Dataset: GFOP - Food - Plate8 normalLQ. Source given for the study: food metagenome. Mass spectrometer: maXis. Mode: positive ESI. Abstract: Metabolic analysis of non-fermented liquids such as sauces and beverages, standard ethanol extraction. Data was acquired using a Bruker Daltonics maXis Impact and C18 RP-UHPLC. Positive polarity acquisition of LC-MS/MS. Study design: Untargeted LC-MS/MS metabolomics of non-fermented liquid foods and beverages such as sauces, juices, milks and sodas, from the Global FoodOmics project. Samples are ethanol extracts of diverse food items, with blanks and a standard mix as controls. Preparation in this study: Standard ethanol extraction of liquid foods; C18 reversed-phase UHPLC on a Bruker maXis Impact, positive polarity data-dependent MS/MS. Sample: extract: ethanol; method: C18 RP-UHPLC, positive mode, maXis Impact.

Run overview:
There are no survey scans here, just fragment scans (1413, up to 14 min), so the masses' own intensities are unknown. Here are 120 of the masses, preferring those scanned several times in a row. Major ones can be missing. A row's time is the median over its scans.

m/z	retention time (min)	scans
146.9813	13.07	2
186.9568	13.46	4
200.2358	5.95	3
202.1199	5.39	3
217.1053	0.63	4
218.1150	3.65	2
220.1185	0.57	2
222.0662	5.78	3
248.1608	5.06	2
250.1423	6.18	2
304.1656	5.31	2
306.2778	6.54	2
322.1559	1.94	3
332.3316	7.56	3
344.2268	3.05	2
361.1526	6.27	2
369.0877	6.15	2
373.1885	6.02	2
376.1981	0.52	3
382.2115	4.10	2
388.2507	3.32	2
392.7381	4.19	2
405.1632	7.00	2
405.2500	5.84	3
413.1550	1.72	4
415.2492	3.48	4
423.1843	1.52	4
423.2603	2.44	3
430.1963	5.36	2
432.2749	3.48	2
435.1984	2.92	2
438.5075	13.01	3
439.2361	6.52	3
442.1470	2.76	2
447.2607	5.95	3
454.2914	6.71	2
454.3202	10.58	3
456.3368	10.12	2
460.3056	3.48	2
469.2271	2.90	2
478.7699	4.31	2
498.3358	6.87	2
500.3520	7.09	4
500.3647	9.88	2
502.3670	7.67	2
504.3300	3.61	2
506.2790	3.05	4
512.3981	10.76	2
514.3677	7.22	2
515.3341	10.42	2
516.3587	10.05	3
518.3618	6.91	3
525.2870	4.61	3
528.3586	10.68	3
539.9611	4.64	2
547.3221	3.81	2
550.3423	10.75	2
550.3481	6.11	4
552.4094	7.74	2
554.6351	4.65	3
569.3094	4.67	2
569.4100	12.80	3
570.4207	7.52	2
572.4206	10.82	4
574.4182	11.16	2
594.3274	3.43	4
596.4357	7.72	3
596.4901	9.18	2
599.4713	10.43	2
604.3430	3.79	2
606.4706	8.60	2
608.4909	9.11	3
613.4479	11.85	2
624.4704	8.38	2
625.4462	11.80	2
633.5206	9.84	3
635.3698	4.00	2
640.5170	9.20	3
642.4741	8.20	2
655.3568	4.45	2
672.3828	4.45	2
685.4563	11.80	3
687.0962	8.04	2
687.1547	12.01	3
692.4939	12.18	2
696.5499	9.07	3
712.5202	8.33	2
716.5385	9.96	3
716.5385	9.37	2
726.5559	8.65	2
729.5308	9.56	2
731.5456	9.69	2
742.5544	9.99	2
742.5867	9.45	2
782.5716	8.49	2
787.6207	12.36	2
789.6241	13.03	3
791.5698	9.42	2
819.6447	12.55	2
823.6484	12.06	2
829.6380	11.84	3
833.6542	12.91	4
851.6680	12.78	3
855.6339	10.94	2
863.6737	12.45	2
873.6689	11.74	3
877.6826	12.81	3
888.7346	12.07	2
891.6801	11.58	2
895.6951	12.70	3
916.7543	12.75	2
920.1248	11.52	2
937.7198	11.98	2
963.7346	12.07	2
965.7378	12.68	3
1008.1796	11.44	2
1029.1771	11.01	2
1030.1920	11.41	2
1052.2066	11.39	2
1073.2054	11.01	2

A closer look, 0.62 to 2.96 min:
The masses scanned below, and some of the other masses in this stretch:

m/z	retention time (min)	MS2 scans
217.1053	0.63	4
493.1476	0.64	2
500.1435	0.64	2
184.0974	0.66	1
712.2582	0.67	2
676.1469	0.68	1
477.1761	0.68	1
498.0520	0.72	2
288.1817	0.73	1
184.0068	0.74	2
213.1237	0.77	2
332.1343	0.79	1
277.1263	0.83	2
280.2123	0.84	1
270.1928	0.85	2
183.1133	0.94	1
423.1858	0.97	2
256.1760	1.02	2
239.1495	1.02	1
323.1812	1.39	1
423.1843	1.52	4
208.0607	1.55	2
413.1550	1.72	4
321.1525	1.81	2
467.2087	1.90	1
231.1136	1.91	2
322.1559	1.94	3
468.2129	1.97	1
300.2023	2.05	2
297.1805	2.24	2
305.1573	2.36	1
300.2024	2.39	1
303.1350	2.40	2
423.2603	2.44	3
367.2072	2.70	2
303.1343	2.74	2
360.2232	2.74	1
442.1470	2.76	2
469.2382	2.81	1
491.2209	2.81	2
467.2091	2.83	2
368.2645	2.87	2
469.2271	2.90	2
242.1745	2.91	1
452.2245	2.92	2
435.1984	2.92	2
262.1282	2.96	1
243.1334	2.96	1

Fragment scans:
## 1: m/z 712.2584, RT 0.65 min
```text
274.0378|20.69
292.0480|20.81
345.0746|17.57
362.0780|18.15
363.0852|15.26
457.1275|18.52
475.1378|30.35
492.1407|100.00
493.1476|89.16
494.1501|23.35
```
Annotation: Candidate ion formulas, none certain: C29H47NO17P+ 0.15.

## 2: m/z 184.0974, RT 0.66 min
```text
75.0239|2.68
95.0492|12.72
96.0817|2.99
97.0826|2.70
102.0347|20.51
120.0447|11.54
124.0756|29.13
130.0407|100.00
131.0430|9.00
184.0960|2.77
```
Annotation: Best ion formula, uncertain: C9H14NO3+.
Peak assignments: 184.0960: precursor; 124.0756: C7H10NO+ (C2H4O2 lost); 120.0447: C7H6NO+; 102.0347: C7H4N+; 95.0492: C6H7O+ (C3H7NO2 lost)

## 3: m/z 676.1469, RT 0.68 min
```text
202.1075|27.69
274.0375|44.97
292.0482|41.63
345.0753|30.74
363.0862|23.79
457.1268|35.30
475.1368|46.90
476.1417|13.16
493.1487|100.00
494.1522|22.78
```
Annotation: Candidate ion formulas, none certain: C30H30NO17+ 0.10.

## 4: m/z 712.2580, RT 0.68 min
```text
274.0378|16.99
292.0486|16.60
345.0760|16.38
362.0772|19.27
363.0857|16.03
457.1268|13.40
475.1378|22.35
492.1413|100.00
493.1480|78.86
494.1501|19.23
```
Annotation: Candidate ion formulas, none certain: C43H38NO9+ 0.09.

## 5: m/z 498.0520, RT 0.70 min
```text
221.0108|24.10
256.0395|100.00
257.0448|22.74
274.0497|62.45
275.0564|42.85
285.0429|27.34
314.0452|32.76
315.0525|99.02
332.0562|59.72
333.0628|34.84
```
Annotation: Candidate ion formulas, none certain: C20H20NO10S2+ 0.23.

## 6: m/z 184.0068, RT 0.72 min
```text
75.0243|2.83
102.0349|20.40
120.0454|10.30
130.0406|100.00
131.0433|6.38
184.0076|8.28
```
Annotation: The ion is C7H6NO3S+. Much of the strong signal is not assigned to this ion.

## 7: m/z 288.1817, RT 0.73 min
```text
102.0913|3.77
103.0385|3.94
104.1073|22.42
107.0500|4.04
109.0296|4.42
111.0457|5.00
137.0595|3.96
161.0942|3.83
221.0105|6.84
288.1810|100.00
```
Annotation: Best ion formula, uncertain: C14H26NO5+.
Peak assignments: 288.1810: precursor; 137.0595: C8H9O2+; 111.0457: C6H7O2+ (C8H19NO3 lost); 109.0296: C6H5O2+; 107.0500: C7H7O+; 104.1073: C5H14NO+ (C9H12O4 lost); 103.0385: C4H7O3+ (C10H19NO2 lost); 102.0913: C5H12NO+ (C9H14O4 lost)

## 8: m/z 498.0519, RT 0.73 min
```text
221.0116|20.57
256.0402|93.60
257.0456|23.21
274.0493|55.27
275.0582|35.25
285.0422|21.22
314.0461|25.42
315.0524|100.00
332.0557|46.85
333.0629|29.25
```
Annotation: Candidate ion formulas, none certain: C20H20NO10S2+ 0.24.

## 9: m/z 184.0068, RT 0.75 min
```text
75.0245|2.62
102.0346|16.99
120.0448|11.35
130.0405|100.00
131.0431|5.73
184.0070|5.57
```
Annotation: The ion is C7H6NO3S+. Much of the strong signal is not assigned to this ion.

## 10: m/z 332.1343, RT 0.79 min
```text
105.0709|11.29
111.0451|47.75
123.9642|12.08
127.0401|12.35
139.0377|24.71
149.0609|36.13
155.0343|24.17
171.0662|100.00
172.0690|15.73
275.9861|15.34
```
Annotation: By mass alone: 105.0709 C8H9+. Candidate ion formulas, none certain: C14H22NO8+ 0.37.

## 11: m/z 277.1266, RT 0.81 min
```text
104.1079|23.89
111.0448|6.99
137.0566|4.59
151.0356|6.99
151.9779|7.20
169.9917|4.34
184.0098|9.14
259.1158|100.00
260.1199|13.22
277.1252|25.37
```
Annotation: Losses from the precursor: H2O to 259.1158. By mass alone: 104.1079 C5H14NO+. Possible markers: 104.1079 (choline).

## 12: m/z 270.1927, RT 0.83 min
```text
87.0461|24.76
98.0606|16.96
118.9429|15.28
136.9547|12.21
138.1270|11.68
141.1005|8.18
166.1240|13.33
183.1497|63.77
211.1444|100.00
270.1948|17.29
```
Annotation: Tentatively cyclo(L-Leu-Arg), CC(C)CC1NC(=O)C(CCCNC(=N)N)NC1=O or a related isomer (C12H23N5O2, [M+H]+). Class: Carboxylic acids and derivatives.
Peak assignments: 270.1948: precursor; 211.1444: C11H19N2O2+ (CH5N3 lost); 183.1497: C10H19N2O+ (C2H5N3O lost); 166.1240: C10H16NO+ (C2H8N4O lost); 138.1270: C9H16N+ (C3H8N4O2 lost); 98.0606: C5H8NO+ (C7H16N4O lost)

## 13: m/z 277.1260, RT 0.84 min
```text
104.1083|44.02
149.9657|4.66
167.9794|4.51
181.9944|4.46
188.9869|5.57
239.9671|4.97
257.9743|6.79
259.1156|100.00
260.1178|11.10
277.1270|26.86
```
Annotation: Losses from the precursor: H2O to 259.1156. By mass alone: 104.1083 C5H14NO+. Possible markers: 104.1083 (choline).

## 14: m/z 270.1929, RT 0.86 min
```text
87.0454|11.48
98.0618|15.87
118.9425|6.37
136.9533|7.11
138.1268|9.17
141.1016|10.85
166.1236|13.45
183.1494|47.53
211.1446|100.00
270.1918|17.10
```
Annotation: Tentatively cyclo(L-Leu-Arg), CC(C)CC1NC(=O)C(CCCNC(=N)N)NC1=O or a related isomer (C12H23N5O2, [M+H]+). Class: Carboxylic acids and derivatives.
Ranked candidates for C12H23N5O2 [M+H]+: cyclo(L-Leu-Arg), CC(C)CC1NC(=O)C(CCCNC(=N)N)NC1=O 44%; CCC(C)C1NC(=O)C(CCCNC(=N)N)NC1=O (in silico) 7%; none of these 49%
Peak assignments: 270.1918: precursor; 211.1446: C11H19N2O2+ (CH5N3 lost); 183.1494: C10H19N2O+ (C2H5N3O lost); 166.1236: C10H16NO+ (C2H8N4O lost); 138.1268: C9H16N+ (C3H8N4O2 lost); 98.0618: C5H8NO+ (C7H16N4O lost); 87.0454: C4H7O2+ (C8H17N5 lost)

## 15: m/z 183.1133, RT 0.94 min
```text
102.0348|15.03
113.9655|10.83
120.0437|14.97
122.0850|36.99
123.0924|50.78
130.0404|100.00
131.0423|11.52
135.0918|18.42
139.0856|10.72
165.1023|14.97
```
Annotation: C9H15N2O2+; most likely C9H14N2O2 as [M+H]+. No structure assigned.
Peak assignments: 165.1023: C9H13N2O+ (H2O lost); 139.0856: C7H11N2O+ (C2H4O lost); 135.0918: C8H11N2+ (CH4O2 lost); 123.0924: C7H11N2+ (C2H4O2 lost); 120.0437: C7H6NO+; 102.0348: C7H4N+

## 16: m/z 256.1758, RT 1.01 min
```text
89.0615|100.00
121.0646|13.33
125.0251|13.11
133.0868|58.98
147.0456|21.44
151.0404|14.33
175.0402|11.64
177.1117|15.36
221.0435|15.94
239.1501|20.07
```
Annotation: Best ion formula, uncertain: C10H26NO6+.
Ranked candidates for C10H22O6 [M+NH4]+: pentaethylene glycol, OCCOCCOCCOCCOCCO 41%; none of these 59%
Peak assignments: 239.1501: C10H23O6+ (NH3 lost); 177.1117: C8H17O4+; 133.0868: C6H13O3+; 121.0646: C8H9O+; 89.0615: C4H9O2+

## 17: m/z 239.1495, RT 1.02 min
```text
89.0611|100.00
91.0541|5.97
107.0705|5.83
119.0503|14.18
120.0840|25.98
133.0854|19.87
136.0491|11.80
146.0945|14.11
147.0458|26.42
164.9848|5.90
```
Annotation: C10H23O6+; most likely C10H22O6 as [M+H]+. No structure assigned.
Ranked candidates for C10H22O6 [M+H]+: pentaethylene glycol, OCCOCCOCCOCCOCCO 36%; 2-[2-[1-[2-(2-hydroxyethoxy)ethoxy]ethoxy]ethoxy]ethanol, CC(OCCOCCO)OCCOCCO 5%; none of these 59%
Peak assignments: 133.0854: C6H13O3+ (C4H10O3 lost); 119.0503: C8H7O+; 107.0705: C4H11O3+ (C6H12O3 lost); 91.0541: C7H7+; 89.0611: C4H9O2+ (C6H14O4 lost)

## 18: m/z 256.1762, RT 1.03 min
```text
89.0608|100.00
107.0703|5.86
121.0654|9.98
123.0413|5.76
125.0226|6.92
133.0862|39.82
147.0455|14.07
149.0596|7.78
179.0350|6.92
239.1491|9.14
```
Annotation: Comes out with scan 17, and the two masses fit one molecule, C10H22O6, as [M+H]+ there and [M+NH4]+ here. [M+NH4]+ of C10H22O6; best candidate, uncertain: pentaethylene glycol, OCCOCCOCCOCCOCCO. Class: Organooxygen compounds.
Ranked candidates for C10H22O6 [M+NH4]+: pentaethylene glycol, OCCOCCOCCOCCOCCO 54%; none of these 46%
Peak assignments: 239.1491: C10H23O6+ (NH3 lost); 133.0862: C6H13O3+; 121.0654: C8H9O+; 107.0703: C4H11O3+ (C6H15NO3 lost); 89.0608: C4H9O2+

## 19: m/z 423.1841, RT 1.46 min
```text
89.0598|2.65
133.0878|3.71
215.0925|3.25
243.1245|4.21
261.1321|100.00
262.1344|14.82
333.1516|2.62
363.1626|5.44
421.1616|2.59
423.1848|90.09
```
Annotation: Candidate ion formulas, none certain: C21H28KN4O3+ 0.56; C22H31O6S+ 0.17; C25H27O6+ 0.16. The first would be C21H28N4O3 as [M+K]+.

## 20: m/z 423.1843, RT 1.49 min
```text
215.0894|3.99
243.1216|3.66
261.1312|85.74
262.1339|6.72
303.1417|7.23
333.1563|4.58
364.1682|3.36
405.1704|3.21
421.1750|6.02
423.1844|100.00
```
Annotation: Losses from the precursor: C6H10O5 to 261.1312. Candidate ion formulas, none certain: C22H31O6S+ 0.64. Under C22H31O6S+: peaks explained: 333.1563 C19H25O3S+, 261.1312 C16H21OS+, 215.0894 C14H15S+.

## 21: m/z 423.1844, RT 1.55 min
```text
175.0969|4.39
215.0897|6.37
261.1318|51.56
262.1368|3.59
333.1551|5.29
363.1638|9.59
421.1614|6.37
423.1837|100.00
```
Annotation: Losses from the precursor: C2H4O2 to 363.1638, C6H10O5 to 261.1318. Candidate ion formulas, none certain: C22H31O6S+ 0.35; C23H27N4O2S+ 0.08.

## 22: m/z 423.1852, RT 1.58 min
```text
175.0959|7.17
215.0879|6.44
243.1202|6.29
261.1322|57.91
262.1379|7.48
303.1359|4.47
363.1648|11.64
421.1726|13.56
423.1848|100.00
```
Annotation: Losses from the precursor: C2H4O2 to 363.1648, C6H10O5 to 261.1322, C6H12O6 to 243.1202.

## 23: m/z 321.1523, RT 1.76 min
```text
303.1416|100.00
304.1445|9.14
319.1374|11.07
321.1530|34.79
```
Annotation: Losses from the precursor: H2O to 303.1416. Candidate ion formulas, none certain: C21H21O3+ 0.51; C18H25O3S+ 0.30; C12H26NaO8+ 0.17. The first would be C21H20O3 as [M+H]+.

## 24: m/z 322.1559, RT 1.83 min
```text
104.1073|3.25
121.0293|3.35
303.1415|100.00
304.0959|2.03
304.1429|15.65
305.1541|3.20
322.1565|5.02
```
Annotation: Candidate ion formulas, none certain: C18H25ClNO2+ 0.39.

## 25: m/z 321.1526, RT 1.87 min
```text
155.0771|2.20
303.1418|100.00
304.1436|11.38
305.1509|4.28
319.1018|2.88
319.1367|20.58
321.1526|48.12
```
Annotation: Losses from the precursor: H2O to 303.1418. Candidate ion formulas, none certain: C18H25O3S+ 0.25.

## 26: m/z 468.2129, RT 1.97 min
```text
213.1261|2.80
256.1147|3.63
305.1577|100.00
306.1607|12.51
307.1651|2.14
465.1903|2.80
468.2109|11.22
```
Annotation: Candidate ion formulas, none certain: C25H30N3O6+ 0.26.

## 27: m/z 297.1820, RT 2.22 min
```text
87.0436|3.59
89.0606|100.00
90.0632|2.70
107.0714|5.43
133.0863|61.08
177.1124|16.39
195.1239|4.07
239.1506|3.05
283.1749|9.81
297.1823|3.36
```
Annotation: By mass alone: 89.0606 C4H9O2+. Possible markers: 89.0606 (polyethylene glycol unit). Candidate ion formulas, none certain: C13H30O5P+ 0.15.

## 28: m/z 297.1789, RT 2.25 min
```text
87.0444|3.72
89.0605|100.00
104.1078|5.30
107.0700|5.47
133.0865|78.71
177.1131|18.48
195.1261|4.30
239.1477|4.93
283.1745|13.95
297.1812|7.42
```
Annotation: By mass alone: 107.0700 C4H11O3+, 104.1078 C5H14NO+, 89.0605 C4H9O2+. Possible markers: 89.0605 (polyethylene glycol unit). Candidate ion formulas, none certain: C15H25N2O4+ 0.10.

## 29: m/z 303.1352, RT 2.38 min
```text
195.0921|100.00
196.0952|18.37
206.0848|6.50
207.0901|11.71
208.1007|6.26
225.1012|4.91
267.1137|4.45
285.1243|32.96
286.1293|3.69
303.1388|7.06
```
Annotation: [M+H]+ of C16H18N2O4; best candidate, uncertain: Aspergillspin B, OCC(O)C(O)CC(O)c1nccc2c1[nH]c1ccccc12. Class: Harmala alkaloids.
Ranked candidates for C16H18N2O4 [M+H]+: Aspergillspin B, OCC(O)C(O)CC(O)c1nccc2c1[nH]c1ccccc12 63%; none of these 37%
Peak assignments: 285.1243: C16H17N2O3+ (H2O lost); 267.1137: C16H15N2O2+ (2 H2O lost); 225.1012: C14H13N2O+ (C2H6O3 lost); 195.0921: C13H11N2+ (C3H8O4 lost)

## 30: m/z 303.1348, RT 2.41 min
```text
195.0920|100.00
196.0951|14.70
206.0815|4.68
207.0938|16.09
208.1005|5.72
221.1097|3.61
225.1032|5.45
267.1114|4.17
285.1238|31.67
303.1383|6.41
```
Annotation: [M+H]+ of C16H18N2O4; best candidate, uncertain: Aspergillspin B, OCC(O)C(O)CC(O)c1nccc2c1[nH]c1ccccc12. Class: Harmala alkaloids.
Ranked candidates for C16H18N2O4 [M+H]+: Aspergillspin B, OCC(O)C(O)CC(O)c1nccc2c1[nH]c1ccccc12 63%; none of these 37%
Peak assignments: 303.1383: precursor; 285.1238: C16H17N2O3+ (H2O lost); 267.1114: C16H15N2O2+ (2 H2O lost); 225.1032: C14H13N2O+ (C2H6O3 lost); 207.0938: C14H11N2+; 206.0815: C11H12NO3+ (C5H7NO lost); 195.0920: C13H11N2+ (C3H8O4 lost)

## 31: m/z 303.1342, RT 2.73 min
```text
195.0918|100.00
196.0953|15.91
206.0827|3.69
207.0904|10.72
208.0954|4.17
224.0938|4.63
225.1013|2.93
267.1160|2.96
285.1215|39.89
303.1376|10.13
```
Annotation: [M+H]+ of C16H18N2O4; best candidate, uncertain: Aspergillspin B, OCC(O)C(O)CC(O)c1nccc2c1[nH]c1ccccc12. Class: Harmala alkaloids.
Ranked candidates for C16H18N2O4 [M+H]+: Aspergillspin B, OCC(O)C(O)CC(O)c1nccc2c1[nH]c1ccccc12 63%; none of these 37%
Peak assignments: 303.1376: precursor; 224.0938: C11H14NO4+ (C5H5N lost); 195.0918: C13H11N2+ (C3H8O4 lost)

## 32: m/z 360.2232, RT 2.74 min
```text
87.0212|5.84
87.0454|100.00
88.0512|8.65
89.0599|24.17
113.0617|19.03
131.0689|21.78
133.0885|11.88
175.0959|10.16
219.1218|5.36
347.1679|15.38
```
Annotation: By mass alone: 89.0599 C4H9O2+, 87.0454 C4H7O2+. Possible markers: 89.0599 (polyethylene glycol unit).

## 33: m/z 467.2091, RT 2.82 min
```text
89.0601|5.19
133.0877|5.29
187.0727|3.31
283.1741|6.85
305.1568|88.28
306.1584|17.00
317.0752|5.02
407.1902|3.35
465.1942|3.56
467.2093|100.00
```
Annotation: Losses from the precursor: C6H10O5 to 305.1568. By mass alone: 89.0601 C4H9O2+.

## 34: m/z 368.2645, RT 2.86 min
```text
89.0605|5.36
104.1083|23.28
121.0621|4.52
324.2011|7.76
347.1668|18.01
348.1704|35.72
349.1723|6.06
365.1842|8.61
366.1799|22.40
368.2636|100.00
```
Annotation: By mass alone: 104.1083 C5H14NO+, 89.0605 C4H9O2+. Possible markers: 104.1083 (choline), 89.0605 (polyethylene glycol unit).

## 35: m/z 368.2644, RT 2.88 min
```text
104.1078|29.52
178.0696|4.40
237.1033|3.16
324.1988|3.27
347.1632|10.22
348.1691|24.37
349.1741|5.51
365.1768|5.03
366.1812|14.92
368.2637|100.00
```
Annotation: By mass alone: 104.1078 C5H14NO+. Possible markers: 104.1078 (choline).

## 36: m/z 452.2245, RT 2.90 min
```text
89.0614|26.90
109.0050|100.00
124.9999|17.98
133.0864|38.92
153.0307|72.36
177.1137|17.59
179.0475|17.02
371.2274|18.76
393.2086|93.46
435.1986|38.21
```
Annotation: Losses from the precursor: NH3 to 435.1986. By mass alone: 89.0614 C4H9O2+. Possible markers: 89.0614 (polyethylene glycol unit). Candidate ion formulas, none certain: C22H34N3O5S+ 0.14.

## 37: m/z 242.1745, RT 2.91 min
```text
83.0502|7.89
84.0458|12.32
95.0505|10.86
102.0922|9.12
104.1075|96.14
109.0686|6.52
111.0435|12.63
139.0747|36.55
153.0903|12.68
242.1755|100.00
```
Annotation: Candidate ion formulas, none certain: C13H24NO3+ 0.59. The first would be C13H23NO3 as [M+H]+. Under C13H24NO3+: assigned product ions: 153.0903 C9H13O2+, 139.0747 C8H11O2+, 111.0435 C6H7O2+, 104.1075 C5H14NO+, 102.0922 C5H12NO+, 95.0505 C6H7O+, 84.0458 C4H6NO+, 83.0502 C5H7O+.

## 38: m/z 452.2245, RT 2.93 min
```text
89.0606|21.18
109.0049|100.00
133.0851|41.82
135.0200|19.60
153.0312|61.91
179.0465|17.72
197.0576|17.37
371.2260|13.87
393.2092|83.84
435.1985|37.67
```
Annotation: Losses from the precursor: NH3 to 435.1985. By mass alone: 89.0606 C4H9O2+. Possible markers: 89.0606 (polyethylene glycol unit). Candidate ion formulas, none certain: C22H34N3O5S+ 0.13.

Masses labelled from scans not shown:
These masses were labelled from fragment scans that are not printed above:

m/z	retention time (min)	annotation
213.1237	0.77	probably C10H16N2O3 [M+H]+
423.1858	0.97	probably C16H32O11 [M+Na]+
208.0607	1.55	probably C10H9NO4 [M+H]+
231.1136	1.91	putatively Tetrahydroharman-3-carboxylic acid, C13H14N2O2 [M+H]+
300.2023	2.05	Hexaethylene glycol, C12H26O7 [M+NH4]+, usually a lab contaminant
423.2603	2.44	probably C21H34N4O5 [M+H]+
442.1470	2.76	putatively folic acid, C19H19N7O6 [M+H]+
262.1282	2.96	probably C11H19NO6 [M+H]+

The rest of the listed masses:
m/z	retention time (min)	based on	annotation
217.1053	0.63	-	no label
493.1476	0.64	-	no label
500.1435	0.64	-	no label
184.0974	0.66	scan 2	tentatively C9H14NO3+
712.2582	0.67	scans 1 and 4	no label
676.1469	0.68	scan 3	no label
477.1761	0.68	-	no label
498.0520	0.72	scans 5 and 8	no label
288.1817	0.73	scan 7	tentatively C14H26NO5+
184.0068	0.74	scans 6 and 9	probably C7H6NO3S+ (the spectrum may be mixed)
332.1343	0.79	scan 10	no label
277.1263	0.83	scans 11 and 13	no label
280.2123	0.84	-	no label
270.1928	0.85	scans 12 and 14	tentatively cyclo(L-Leu-Arg) or an isomer, C12H23N5O2 [M+H]+
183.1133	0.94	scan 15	probably C9H14N2O2 [M+H]+
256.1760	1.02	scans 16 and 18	tentatively pentaethylene glycol, C10H22O6 [M+NH4]+, usually a lab contaminant
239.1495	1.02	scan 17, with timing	probably [M+H]+ of the molecule that gives 256.1760 (tentatively pentaethylene glycol), usually a lab contaminant
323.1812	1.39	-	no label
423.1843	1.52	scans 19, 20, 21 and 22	no label
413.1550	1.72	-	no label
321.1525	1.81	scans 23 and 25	no label
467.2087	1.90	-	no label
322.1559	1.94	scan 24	no label
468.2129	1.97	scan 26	no label
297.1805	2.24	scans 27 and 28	no label
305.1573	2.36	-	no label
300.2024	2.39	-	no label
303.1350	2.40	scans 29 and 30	tentatively Aspergillspin B, C16H18N2O4 [M+H]+
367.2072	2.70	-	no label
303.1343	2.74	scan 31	tentatively Aspergillspin B, C16H18N2O4 [M+H]+
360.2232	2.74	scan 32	no label
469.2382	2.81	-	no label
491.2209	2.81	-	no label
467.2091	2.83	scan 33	no label
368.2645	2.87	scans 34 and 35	no label
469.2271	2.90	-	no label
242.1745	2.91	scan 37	no label
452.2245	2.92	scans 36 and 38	no label
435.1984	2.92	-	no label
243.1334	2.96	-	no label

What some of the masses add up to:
- At 1.02 min, 2 masses probably come from one molecule, tentatively pentaethylene glycol (C10H22O6), usually a lab contaminant: 256.1760 [M+NH4]+ and 239.1495 [M+H]+.